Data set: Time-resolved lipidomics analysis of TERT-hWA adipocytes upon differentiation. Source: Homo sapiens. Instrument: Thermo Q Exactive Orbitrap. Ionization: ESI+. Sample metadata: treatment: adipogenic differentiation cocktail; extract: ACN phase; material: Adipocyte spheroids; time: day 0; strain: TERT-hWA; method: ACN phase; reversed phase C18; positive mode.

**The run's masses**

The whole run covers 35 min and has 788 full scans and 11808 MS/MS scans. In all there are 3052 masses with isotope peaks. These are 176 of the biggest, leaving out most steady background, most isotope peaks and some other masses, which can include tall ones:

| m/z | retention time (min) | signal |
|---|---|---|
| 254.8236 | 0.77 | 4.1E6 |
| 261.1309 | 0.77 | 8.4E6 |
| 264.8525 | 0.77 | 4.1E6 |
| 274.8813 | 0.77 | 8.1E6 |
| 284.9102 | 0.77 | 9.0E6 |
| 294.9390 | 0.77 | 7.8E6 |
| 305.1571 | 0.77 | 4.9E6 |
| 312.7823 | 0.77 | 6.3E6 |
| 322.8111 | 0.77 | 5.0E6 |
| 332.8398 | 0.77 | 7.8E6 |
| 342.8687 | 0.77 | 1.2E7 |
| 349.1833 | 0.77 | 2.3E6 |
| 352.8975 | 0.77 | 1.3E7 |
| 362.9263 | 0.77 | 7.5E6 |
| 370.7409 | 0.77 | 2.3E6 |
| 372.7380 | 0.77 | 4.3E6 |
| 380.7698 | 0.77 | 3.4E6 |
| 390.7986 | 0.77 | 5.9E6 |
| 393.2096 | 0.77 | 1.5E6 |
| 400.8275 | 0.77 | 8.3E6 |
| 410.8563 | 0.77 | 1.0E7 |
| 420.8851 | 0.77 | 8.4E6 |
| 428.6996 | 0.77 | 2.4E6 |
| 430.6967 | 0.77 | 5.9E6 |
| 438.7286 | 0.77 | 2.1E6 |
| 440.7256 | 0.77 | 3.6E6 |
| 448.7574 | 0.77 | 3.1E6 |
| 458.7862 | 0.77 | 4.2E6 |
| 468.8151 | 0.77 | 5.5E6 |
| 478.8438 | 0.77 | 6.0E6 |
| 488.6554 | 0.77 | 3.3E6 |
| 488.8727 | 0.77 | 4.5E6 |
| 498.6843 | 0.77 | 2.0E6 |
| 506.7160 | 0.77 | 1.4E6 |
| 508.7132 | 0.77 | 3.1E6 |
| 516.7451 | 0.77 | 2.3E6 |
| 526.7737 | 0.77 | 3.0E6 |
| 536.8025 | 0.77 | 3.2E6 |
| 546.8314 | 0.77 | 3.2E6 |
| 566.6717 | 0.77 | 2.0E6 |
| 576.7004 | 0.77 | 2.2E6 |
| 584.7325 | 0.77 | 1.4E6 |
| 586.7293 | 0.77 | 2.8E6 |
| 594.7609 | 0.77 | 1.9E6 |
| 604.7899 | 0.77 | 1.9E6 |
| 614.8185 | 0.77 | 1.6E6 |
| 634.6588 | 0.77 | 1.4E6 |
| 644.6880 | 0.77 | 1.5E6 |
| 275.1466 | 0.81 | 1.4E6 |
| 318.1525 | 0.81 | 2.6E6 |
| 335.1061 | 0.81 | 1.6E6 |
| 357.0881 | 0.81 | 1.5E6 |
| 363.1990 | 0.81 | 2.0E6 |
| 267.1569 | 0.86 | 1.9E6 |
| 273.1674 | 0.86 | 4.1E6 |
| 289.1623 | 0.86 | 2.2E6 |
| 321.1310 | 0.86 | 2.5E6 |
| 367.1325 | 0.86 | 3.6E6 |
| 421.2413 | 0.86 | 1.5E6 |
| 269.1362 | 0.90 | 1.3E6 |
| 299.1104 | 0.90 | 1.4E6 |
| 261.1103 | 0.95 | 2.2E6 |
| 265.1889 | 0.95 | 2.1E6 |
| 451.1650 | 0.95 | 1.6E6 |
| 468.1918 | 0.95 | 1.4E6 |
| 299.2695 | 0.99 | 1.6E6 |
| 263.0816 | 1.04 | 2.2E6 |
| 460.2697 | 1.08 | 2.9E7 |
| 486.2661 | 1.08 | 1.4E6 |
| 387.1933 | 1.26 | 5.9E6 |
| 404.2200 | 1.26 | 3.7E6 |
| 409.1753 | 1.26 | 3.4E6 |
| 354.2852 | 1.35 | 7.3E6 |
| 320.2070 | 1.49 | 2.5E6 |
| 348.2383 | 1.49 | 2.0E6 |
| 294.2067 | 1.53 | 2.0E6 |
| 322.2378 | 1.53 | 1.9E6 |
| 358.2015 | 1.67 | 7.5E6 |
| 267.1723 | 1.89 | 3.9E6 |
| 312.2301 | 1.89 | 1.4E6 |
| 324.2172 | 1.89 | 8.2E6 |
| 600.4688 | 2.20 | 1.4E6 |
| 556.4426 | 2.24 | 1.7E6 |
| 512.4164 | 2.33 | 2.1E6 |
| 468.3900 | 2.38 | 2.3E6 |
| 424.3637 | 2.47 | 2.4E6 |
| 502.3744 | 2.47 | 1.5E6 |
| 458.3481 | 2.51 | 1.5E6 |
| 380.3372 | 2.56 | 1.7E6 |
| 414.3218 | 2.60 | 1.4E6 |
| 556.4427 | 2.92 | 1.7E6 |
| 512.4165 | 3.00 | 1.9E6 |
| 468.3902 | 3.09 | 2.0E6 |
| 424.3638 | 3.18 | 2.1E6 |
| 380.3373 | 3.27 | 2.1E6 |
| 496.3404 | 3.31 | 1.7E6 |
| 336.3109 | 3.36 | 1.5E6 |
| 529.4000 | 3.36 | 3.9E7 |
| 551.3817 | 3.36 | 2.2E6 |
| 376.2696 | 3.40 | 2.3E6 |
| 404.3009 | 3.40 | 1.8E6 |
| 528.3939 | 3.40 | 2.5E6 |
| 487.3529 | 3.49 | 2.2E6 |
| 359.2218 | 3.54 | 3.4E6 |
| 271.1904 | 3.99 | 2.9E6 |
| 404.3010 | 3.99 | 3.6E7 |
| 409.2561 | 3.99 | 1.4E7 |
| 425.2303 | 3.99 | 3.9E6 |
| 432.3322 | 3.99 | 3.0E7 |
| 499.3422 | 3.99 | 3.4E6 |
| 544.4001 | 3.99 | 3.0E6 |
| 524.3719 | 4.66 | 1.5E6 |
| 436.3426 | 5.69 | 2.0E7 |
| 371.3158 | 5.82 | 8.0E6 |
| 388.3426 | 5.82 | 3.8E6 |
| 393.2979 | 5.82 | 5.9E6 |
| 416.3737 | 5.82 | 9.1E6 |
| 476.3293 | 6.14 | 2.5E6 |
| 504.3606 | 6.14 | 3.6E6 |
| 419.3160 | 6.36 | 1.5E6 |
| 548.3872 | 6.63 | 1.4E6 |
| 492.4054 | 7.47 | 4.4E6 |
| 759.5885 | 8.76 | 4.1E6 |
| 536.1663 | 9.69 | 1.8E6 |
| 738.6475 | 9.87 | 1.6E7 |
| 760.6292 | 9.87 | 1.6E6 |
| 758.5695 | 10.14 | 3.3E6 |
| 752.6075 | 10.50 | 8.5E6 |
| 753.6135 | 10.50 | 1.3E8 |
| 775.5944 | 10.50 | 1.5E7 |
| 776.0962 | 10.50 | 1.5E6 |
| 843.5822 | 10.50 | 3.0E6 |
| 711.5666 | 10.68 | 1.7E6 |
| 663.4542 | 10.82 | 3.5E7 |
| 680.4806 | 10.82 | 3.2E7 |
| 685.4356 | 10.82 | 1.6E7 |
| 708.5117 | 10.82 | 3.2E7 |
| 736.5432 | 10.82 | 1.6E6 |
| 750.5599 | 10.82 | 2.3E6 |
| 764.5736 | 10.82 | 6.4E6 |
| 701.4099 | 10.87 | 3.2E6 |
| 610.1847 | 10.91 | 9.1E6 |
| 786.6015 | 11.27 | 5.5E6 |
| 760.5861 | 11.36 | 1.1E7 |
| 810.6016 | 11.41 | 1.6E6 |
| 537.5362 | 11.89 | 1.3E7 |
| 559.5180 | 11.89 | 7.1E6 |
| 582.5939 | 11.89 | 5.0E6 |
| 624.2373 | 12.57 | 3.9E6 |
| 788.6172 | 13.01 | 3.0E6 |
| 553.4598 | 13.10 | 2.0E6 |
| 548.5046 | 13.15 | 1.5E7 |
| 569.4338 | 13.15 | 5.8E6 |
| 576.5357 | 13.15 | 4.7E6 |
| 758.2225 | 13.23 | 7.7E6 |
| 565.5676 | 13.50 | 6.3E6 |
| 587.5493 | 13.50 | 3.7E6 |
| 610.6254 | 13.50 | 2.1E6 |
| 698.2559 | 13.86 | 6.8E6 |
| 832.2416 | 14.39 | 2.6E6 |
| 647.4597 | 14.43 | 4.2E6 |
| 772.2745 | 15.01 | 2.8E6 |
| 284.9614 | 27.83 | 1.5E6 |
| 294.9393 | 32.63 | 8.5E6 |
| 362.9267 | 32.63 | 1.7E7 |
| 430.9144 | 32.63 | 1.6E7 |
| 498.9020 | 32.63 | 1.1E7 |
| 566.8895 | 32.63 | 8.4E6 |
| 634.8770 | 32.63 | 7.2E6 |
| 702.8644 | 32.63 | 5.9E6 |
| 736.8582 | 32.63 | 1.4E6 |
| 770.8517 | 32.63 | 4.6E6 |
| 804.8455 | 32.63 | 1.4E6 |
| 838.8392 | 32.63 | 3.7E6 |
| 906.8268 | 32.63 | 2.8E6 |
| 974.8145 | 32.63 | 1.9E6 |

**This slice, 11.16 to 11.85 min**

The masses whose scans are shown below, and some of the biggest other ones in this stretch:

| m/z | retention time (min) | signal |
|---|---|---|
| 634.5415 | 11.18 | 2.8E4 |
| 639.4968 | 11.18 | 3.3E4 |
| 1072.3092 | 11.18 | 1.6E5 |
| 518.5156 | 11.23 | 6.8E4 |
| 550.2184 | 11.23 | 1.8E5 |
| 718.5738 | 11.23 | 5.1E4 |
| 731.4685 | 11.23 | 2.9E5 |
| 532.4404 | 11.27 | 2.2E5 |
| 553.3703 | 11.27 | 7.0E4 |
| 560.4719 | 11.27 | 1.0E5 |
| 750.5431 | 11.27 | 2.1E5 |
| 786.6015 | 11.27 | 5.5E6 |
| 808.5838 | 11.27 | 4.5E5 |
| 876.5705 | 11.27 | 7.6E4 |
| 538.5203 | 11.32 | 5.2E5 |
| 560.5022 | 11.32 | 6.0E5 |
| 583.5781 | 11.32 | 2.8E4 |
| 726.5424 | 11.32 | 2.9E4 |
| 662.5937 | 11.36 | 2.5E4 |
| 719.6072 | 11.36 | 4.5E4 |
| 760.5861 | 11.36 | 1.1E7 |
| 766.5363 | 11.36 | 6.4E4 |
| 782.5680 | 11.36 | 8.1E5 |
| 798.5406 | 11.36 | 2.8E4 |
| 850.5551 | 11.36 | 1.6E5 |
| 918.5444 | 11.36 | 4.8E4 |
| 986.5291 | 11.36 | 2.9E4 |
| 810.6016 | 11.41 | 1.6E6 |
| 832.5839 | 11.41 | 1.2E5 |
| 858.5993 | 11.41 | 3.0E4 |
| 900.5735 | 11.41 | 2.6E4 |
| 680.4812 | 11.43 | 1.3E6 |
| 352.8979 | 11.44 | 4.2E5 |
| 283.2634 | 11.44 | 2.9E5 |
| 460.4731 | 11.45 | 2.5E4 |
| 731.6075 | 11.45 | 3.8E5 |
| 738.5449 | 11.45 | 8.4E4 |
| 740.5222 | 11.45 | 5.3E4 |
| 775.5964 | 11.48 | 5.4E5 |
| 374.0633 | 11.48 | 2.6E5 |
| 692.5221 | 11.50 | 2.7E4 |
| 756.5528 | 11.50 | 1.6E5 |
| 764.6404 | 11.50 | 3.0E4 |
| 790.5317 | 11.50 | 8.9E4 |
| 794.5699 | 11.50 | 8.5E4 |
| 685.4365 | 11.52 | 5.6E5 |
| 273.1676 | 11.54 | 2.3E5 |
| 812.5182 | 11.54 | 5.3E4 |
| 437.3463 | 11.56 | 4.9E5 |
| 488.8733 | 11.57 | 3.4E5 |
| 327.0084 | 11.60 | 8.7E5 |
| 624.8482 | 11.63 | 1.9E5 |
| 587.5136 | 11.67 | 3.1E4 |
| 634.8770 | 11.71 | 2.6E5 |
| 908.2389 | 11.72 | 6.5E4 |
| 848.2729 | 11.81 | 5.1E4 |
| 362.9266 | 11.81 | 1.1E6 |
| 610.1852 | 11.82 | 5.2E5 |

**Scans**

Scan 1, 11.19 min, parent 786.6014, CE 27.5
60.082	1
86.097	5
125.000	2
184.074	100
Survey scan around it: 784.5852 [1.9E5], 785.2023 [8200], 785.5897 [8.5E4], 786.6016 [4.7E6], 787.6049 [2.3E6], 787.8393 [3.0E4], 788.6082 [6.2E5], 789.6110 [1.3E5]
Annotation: The ion is C44H85NO8P+. Estimated probability 1.00.
Peak formulas, by exact mass:
  86.097 C5H12N+
  184.074 C5H15NO4P+

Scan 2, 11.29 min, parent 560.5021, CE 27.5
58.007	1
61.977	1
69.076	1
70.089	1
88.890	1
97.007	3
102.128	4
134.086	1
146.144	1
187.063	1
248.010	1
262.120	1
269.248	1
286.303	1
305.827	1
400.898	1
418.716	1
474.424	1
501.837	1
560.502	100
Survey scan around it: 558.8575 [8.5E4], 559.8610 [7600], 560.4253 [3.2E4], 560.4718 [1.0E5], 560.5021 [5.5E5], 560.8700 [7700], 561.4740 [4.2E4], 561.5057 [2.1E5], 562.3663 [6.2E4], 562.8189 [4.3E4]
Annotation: The ion is C34H67NNaO3+. This ion alone may not settle the call.

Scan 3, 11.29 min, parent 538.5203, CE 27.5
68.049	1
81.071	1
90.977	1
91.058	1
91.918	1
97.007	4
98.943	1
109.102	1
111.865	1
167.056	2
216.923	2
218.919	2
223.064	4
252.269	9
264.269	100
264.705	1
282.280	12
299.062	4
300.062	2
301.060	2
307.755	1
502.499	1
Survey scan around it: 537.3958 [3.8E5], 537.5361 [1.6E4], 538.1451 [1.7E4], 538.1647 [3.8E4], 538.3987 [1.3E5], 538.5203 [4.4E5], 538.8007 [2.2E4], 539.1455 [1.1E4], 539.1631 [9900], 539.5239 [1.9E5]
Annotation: Lipid: Cer 18:1;O2/16:0 (C34H67NO3, [M+H]+). Double-bond positions are not determined.
Peak formulas, by exact mass:
  252.269 C17H34N+
  264.269 C18H34N+
  282.280 C18H36NO+

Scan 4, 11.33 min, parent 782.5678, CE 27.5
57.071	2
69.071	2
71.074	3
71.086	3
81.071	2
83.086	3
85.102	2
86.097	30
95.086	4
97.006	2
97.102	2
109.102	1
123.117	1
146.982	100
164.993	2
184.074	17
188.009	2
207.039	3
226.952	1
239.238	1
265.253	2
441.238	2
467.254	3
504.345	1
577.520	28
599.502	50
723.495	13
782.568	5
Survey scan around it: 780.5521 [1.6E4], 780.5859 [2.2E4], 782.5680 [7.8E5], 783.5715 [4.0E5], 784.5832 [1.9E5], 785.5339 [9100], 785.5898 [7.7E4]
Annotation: [M+Na]+ of PC 34:1, C42H82NO8P. Estimated probability 0.92.
Peak formulas, by exact mass:
  86.097 C5H12N+
  95.086 C7H11+
  146.982 C2H5NaO4P+
  577.520 C37H69O4+
  599.502 C37H68NaO4+
  723.495 C39H73NaO8P+ (loss of C3H9N)
  782.568 C42H82NNaO8P+ (precursor)

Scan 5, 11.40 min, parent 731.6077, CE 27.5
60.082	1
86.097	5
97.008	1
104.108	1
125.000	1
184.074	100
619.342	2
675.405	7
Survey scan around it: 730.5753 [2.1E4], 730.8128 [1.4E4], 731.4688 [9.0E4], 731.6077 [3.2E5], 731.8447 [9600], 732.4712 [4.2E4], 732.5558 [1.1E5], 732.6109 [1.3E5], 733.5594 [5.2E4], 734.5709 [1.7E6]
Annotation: [M+H]+ of SM 36:1;O2, C41H83N2O6P (rule-based lipid annotation).
Peak formulas, by exact mass:
  86.097 C5H12N+
  184.074 C5H15NO4P+

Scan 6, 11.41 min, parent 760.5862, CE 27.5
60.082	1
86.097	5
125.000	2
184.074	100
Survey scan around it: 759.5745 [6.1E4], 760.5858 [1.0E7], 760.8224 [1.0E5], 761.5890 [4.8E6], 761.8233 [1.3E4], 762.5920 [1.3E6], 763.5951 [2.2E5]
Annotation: Elutes with scan 4, and the two masses fit one molecule, C42H82NO8P, as [M+Na]+ there and [M+H]+ here. That would make the ion C42H83NO8P+.
Peak formulas, by exact mass:
  86.097 C5H12N+
  184.074 C5H15NO4P+

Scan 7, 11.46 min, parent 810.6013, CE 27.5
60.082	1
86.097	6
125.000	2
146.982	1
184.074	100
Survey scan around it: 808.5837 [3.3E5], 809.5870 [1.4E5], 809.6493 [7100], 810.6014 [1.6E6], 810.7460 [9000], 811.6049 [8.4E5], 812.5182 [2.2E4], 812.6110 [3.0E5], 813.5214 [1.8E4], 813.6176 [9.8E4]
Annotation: Level 3: PC 38:4 | C46H84NO8P | [M+H]+.
Peak formulas, by exact mass:
  86.097 C5H12N+
  184.074 C5H15NO4P+

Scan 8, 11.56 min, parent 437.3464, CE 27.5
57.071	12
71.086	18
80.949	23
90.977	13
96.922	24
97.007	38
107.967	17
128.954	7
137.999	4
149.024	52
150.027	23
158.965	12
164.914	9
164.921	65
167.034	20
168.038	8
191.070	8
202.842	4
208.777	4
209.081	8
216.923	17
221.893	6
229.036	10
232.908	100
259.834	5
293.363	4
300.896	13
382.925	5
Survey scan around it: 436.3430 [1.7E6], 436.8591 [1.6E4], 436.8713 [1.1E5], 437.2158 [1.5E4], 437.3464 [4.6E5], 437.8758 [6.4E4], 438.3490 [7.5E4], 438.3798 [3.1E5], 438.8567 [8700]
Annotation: The ion is C26H46NO4+. The selected precursor is its M+1 isotope peak.

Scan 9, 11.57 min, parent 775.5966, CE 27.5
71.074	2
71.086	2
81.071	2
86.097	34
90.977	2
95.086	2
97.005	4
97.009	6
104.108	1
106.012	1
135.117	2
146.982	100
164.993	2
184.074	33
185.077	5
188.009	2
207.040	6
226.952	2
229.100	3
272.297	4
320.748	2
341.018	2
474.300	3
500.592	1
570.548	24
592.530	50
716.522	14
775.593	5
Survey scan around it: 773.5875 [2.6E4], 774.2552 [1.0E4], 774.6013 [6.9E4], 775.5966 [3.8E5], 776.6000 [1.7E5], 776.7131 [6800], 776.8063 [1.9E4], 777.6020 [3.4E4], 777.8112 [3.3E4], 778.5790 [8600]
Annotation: Best ion formula, uncertain: C42H84N2O8P+. This ion alone may not settle the call. Estimated probability 0.90.
Peak formulas, by exact mass:
  86.097 C5H12N+
  97.005 CH6O3P+
  184.074 C5H15NO4P+
  207.040 C9H7N2O4+
  570.548 C35H72NO4+
  592.530 C37H70NO4+
  775.593 C42H84N2O8P+ (precursor)

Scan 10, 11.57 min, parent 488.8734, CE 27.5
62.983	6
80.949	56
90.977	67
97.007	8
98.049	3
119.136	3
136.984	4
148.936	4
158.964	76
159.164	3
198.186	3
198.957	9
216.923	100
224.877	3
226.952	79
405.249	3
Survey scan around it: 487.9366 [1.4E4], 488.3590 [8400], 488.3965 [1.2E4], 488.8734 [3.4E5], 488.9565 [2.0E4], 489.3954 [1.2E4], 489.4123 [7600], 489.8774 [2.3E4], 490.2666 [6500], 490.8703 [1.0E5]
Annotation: Likely inorganic or metal-containing ion. Estimated probability 0.80.

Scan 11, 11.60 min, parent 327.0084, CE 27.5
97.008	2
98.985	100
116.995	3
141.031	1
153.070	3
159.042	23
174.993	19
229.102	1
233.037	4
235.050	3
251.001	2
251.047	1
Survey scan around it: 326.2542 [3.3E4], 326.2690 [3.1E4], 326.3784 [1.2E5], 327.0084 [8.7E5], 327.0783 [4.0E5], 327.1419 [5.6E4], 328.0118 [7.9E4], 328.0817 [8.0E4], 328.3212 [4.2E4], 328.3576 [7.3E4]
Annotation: Best ion formula, uncertain: C9H19Cl3O4P+.

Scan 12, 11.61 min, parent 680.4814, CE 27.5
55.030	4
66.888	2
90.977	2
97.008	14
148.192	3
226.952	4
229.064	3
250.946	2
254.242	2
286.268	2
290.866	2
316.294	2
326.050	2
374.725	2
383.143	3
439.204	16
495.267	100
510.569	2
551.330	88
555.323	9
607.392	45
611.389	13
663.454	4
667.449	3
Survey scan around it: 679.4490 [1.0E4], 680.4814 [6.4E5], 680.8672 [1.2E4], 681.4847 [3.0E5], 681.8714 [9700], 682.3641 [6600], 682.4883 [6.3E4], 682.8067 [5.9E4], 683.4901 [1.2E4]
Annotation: Tentatively Tris(2,4-di-tert-butylphenyl)phosphate, CC(C)(C)c1ccc(OP(=O)(Oc2ccc(C(C)(C)C)cc2C(C)(C)C)Oc2ccc(C(C)(C)C)cc2C(C)(C)C)c(C(C)(C)C)c1 (C42H63O4P, [M+NH4]+). Estimated probability 0.63.
Candidates for C42H63O4P [M+NH4]+, with the chance of each:
  Tris(2,4-di-tert-butylphenyl)phosphate, CC(C)(C)c1ccc(OP(=O)(Oc2ccc(C(C)(C)C)cc2C(C)(C)C)Oc2ccc(C(C)(C)C)cc2C(C)(C)C)c(C(C)(C)C)c1, p=0.63
  other, p=0.37
Peak formulas, by exact mass:
  439.204 C26H32O4P+
  495.267 C30H40O4P+
  551.330 C34H48O4P+
  607.392 C38H56O4P+ (loss of C4H11N)
  663.454 C42H64O4P+ (loss of NH3)

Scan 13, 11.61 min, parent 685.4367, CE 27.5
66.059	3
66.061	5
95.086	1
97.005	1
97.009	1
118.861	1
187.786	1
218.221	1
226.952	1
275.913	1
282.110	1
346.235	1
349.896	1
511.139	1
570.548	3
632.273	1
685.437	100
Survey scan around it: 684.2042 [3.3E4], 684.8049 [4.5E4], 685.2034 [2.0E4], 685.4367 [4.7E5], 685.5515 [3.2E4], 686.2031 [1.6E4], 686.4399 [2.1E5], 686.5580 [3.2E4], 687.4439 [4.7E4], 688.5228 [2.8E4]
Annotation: The ion is C42H63NaO4P+. This ion alone may not settle the call.

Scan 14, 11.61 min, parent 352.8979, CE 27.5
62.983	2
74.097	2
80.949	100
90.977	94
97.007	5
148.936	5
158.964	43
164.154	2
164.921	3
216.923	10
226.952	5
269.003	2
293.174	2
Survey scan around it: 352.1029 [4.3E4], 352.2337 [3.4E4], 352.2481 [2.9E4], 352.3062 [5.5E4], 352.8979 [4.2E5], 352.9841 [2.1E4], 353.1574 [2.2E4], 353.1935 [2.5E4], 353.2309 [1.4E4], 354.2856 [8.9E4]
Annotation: Likely inorganic or metal-containing ion. Estimated probability 0.80.

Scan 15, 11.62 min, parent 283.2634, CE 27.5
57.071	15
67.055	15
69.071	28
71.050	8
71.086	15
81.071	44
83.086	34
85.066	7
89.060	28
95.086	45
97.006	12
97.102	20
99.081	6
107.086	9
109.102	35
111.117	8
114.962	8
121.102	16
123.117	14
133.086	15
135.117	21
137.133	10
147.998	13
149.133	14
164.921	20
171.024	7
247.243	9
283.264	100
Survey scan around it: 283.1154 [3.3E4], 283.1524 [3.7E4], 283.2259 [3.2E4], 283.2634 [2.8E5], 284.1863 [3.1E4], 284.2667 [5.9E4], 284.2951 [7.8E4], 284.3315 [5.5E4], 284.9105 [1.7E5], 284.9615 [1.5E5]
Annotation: Ion C18H35O2+, likely [M+H]+ of C18H34O2; structure open. Estimated probability 0.78.
Peak formulas, by exact mass:
  57.071 C4H9+
  67.055 C5H7+
  69.071 C5H9+
  71.050 C4H7O+
  71.086 C5H11+
  81.071 C6H9+
  83.086 C6H11+
  85.066 C5H9O+
  95.086 C7H11+
  97.102 C7H13+
  99.081 C6H11O+
  107.086 C8H11+
  109.102 C8H13+
  111.117 C8H15+
  121.102 C9H13+
  123.117 C9H15+
  135.117 C10H15+
  137.133 C10H17+
  149.133 C11H17+
  247.243 C18H31+ (loss of 2 H2O)
  283.264 C18H35O2+ (precursor)

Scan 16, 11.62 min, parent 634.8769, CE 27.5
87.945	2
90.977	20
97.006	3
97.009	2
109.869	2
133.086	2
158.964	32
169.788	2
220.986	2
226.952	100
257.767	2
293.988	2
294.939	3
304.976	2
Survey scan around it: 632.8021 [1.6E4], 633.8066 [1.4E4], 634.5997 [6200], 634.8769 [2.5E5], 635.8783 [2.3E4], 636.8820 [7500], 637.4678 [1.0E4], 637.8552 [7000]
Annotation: Likely salt cluster ion. Estimated probability 0.80.

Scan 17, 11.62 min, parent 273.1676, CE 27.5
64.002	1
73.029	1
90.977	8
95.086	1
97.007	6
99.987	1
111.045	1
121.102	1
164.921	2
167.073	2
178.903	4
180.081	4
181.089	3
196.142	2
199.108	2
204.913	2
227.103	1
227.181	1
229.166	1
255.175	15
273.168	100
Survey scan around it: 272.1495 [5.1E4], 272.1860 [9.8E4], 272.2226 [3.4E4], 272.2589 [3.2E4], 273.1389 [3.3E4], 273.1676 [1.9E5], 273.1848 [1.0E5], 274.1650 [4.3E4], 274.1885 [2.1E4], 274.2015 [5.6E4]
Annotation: The ion is C12H26NaO5+. This ion alone may not settle the call. The spectrum may be mixed.

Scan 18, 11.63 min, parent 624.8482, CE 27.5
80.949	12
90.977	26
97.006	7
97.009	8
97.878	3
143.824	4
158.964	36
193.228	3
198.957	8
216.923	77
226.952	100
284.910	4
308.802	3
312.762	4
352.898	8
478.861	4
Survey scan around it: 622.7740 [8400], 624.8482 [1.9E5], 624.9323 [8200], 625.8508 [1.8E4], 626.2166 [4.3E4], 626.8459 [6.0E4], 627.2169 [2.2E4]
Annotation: Likely inorganic or metal-containing ion. Estimated probability 0.80.

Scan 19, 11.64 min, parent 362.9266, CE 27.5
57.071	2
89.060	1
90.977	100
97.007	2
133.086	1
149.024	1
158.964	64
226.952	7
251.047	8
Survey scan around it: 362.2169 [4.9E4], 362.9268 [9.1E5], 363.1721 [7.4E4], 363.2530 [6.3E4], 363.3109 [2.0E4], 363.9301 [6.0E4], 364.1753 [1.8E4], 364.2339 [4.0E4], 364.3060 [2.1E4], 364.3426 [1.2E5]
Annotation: Likely salt cluster ion. Estimated probability 0.94.

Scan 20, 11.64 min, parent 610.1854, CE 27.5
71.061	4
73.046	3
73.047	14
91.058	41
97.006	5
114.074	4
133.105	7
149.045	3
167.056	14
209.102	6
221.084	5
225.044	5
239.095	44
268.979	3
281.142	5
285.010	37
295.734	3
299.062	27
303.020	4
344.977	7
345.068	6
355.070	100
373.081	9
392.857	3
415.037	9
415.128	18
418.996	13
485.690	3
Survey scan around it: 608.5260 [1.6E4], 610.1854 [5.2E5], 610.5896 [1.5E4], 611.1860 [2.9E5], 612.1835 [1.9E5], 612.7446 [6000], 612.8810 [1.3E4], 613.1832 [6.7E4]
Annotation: Likely siloxane background ion. Estimated probability 0.95.

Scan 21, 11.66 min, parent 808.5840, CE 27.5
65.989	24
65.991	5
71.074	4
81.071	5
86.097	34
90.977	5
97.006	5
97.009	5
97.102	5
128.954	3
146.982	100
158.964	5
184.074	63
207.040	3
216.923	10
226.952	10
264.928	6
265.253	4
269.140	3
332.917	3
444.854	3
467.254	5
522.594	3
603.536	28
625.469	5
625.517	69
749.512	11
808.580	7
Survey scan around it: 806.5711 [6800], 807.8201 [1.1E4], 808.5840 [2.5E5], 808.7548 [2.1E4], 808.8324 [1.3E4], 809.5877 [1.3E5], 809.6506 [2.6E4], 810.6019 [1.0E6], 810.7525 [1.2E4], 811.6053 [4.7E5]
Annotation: Best ion formula, uncertain: C44H84NNaO8P+. Estimated probability 0.77. Class: Glycerophospholipids.
Peak formulas, by exact mass:
  81.071 C6H9+
  86.097 C5H12N+
  97.102 C7H13+
  146.982 C2H5NaO4P+
  265.253 C18H33O+
  467.254 C23H41NaO6P+
  603.536 C39H71O4+
  749.512 C41H75NaO8P+ (loss of C3H9N)
  808.580 C44H84NNaO8P+ (precursor)

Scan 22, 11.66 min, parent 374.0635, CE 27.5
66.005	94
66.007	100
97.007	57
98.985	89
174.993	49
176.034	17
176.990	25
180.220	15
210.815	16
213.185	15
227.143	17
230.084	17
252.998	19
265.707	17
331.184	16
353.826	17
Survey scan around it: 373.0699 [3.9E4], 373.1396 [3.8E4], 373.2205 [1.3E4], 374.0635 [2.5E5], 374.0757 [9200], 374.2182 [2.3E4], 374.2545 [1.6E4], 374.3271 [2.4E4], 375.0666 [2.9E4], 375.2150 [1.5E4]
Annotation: Likely inorganic or metal-containing ion. A better scan would help confirm this. Estimated probability 0.78.

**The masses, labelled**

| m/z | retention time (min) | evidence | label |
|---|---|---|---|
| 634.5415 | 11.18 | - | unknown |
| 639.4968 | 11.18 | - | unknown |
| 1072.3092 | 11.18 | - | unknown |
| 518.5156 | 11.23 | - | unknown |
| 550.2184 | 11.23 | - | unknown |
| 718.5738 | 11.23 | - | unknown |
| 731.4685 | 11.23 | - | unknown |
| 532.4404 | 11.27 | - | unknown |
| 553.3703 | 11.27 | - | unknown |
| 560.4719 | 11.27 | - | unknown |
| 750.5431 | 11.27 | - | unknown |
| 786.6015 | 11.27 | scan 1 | C44H85NO8P+ |
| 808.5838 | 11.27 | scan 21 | tentatively C44H84NNaO8P+ |
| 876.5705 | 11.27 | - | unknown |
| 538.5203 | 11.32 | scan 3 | Cer 18:1;O2/16:0, C34H67NO3 [M+H]+ |
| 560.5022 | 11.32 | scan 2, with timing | probably [M+Na]+ of the molecule that gives 538.5203 (Cer 18:1;O2/16:0) |
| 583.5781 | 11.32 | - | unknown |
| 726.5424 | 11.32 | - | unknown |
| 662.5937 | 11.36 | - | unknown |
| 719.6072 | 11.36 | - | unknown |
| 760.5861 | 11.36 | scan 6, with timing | probably [M+H]+ of the molecule that gives 782.5680 (PC 34:1) |
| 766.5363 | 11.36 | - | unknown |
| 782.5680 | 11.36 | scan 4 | PC 34:1, C42H82NO8P [M+Na]+ |
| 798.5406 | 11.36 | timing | probably [M+K]+ of the molecule that gives 782.5680 (PC 34:1) |
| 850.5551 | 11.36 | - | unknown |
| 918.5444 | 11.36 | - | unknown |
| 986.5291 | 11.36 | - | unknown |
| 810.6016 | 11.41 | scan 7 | PC 38:4, C46H84NO8P [M+H]+ |
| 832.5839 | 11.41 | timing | probably [M+Na]+ of the molecule that gives 810.6016 (PC 38:4) |
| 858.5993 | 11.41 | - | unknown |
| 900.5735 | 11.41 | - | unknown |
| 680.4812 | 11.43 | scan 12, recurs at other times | tentatively Tris(2,4-di-tert-butylphenyl)phosphate, C42H63O4P [M+NH4]+, usually a lab contaminant (perhaps background, or a peak's tail) |
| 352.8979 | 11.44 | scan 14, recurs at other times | probably an inorganic or metal-containing ion (perhaps background, or a peak's tail) |
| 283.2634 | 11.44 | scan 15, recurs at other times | probably C18H34O2 [M+H]+ (perhaps background, or a peak's tail) |
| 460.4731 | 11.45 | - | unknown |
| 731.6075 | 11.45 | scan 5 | SM 36:1;O2, C41H83N2O6P [M+H]+ |
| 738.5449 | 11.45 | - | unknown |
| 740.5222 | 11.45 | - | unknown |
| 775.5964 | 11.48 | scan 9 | tentatively C42H84N2O8P+ |
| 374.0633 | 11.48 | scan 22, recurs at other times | probably an inorganic or metal-containing ion (perhaps background, or a peak's tail) |
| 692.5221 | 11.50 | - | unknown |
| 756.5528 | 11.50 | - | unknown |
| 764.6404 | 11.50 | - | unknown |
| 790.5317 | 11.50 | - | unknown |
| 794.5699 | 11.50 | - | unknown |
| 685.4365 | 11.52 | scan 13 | probably C42H63NaO4P+ |
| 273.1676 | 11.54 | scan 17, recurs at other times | probably C12H26NaO5+ (the spectrum may be mixed) (perhaps background, or a peak's tail) |
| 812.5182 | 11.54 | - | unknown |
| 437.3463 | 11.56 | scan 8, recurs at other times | perhaps an isotope peak of C26H46NO4+ (perhaps background, or a peak's tail) |
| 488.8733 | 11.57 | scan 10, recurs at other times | probably an inorganic or metal-containing ion (perhaps background, or a peak's tail) |
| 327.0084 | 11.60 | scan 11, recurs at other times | tentatively C9H19Cl3O4P+ (perhaps background, or a peak's tail) |
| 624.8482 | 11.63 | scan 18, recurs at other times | probably an inorganic or metal-containing ion (perhaps background, or a peak's tail) |
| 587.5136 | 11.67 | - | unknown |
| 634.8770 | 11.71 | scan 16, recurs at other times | probably a salt cluster ion (perhaps background, or a peak's tail) |
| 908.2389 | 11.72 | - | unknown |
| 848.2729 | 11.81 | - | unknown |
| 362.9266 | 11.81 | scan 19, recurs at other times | probably a salt cluster ion (perhaps background, or a peak's tail) |
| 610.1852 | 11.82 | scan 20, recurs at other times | probably a siloxane background ion (perhaps background, or a peak's tail) |

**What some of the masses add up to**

- At 11.32 min, 2 masses probably come from one molecule, Cer 18:1;O2/16:0 (C34H67NO3): 538.5203 [M+H]+ and 560.5022 [M+Na]+.
- At 11.36 min, 3 masses probably come from one molecule, PC 34:1 (C42H82NO8P): 782.5680 [M+Na]+, 760.5861 [M+H]+ and 798.5406 [M+K]+.
- At 11.41 min, 2 masses probably come from one molecule, PC 38:4 (C46H84NO8P): 810.6016 [M+H]+ and 832.5839 [M+Na]+.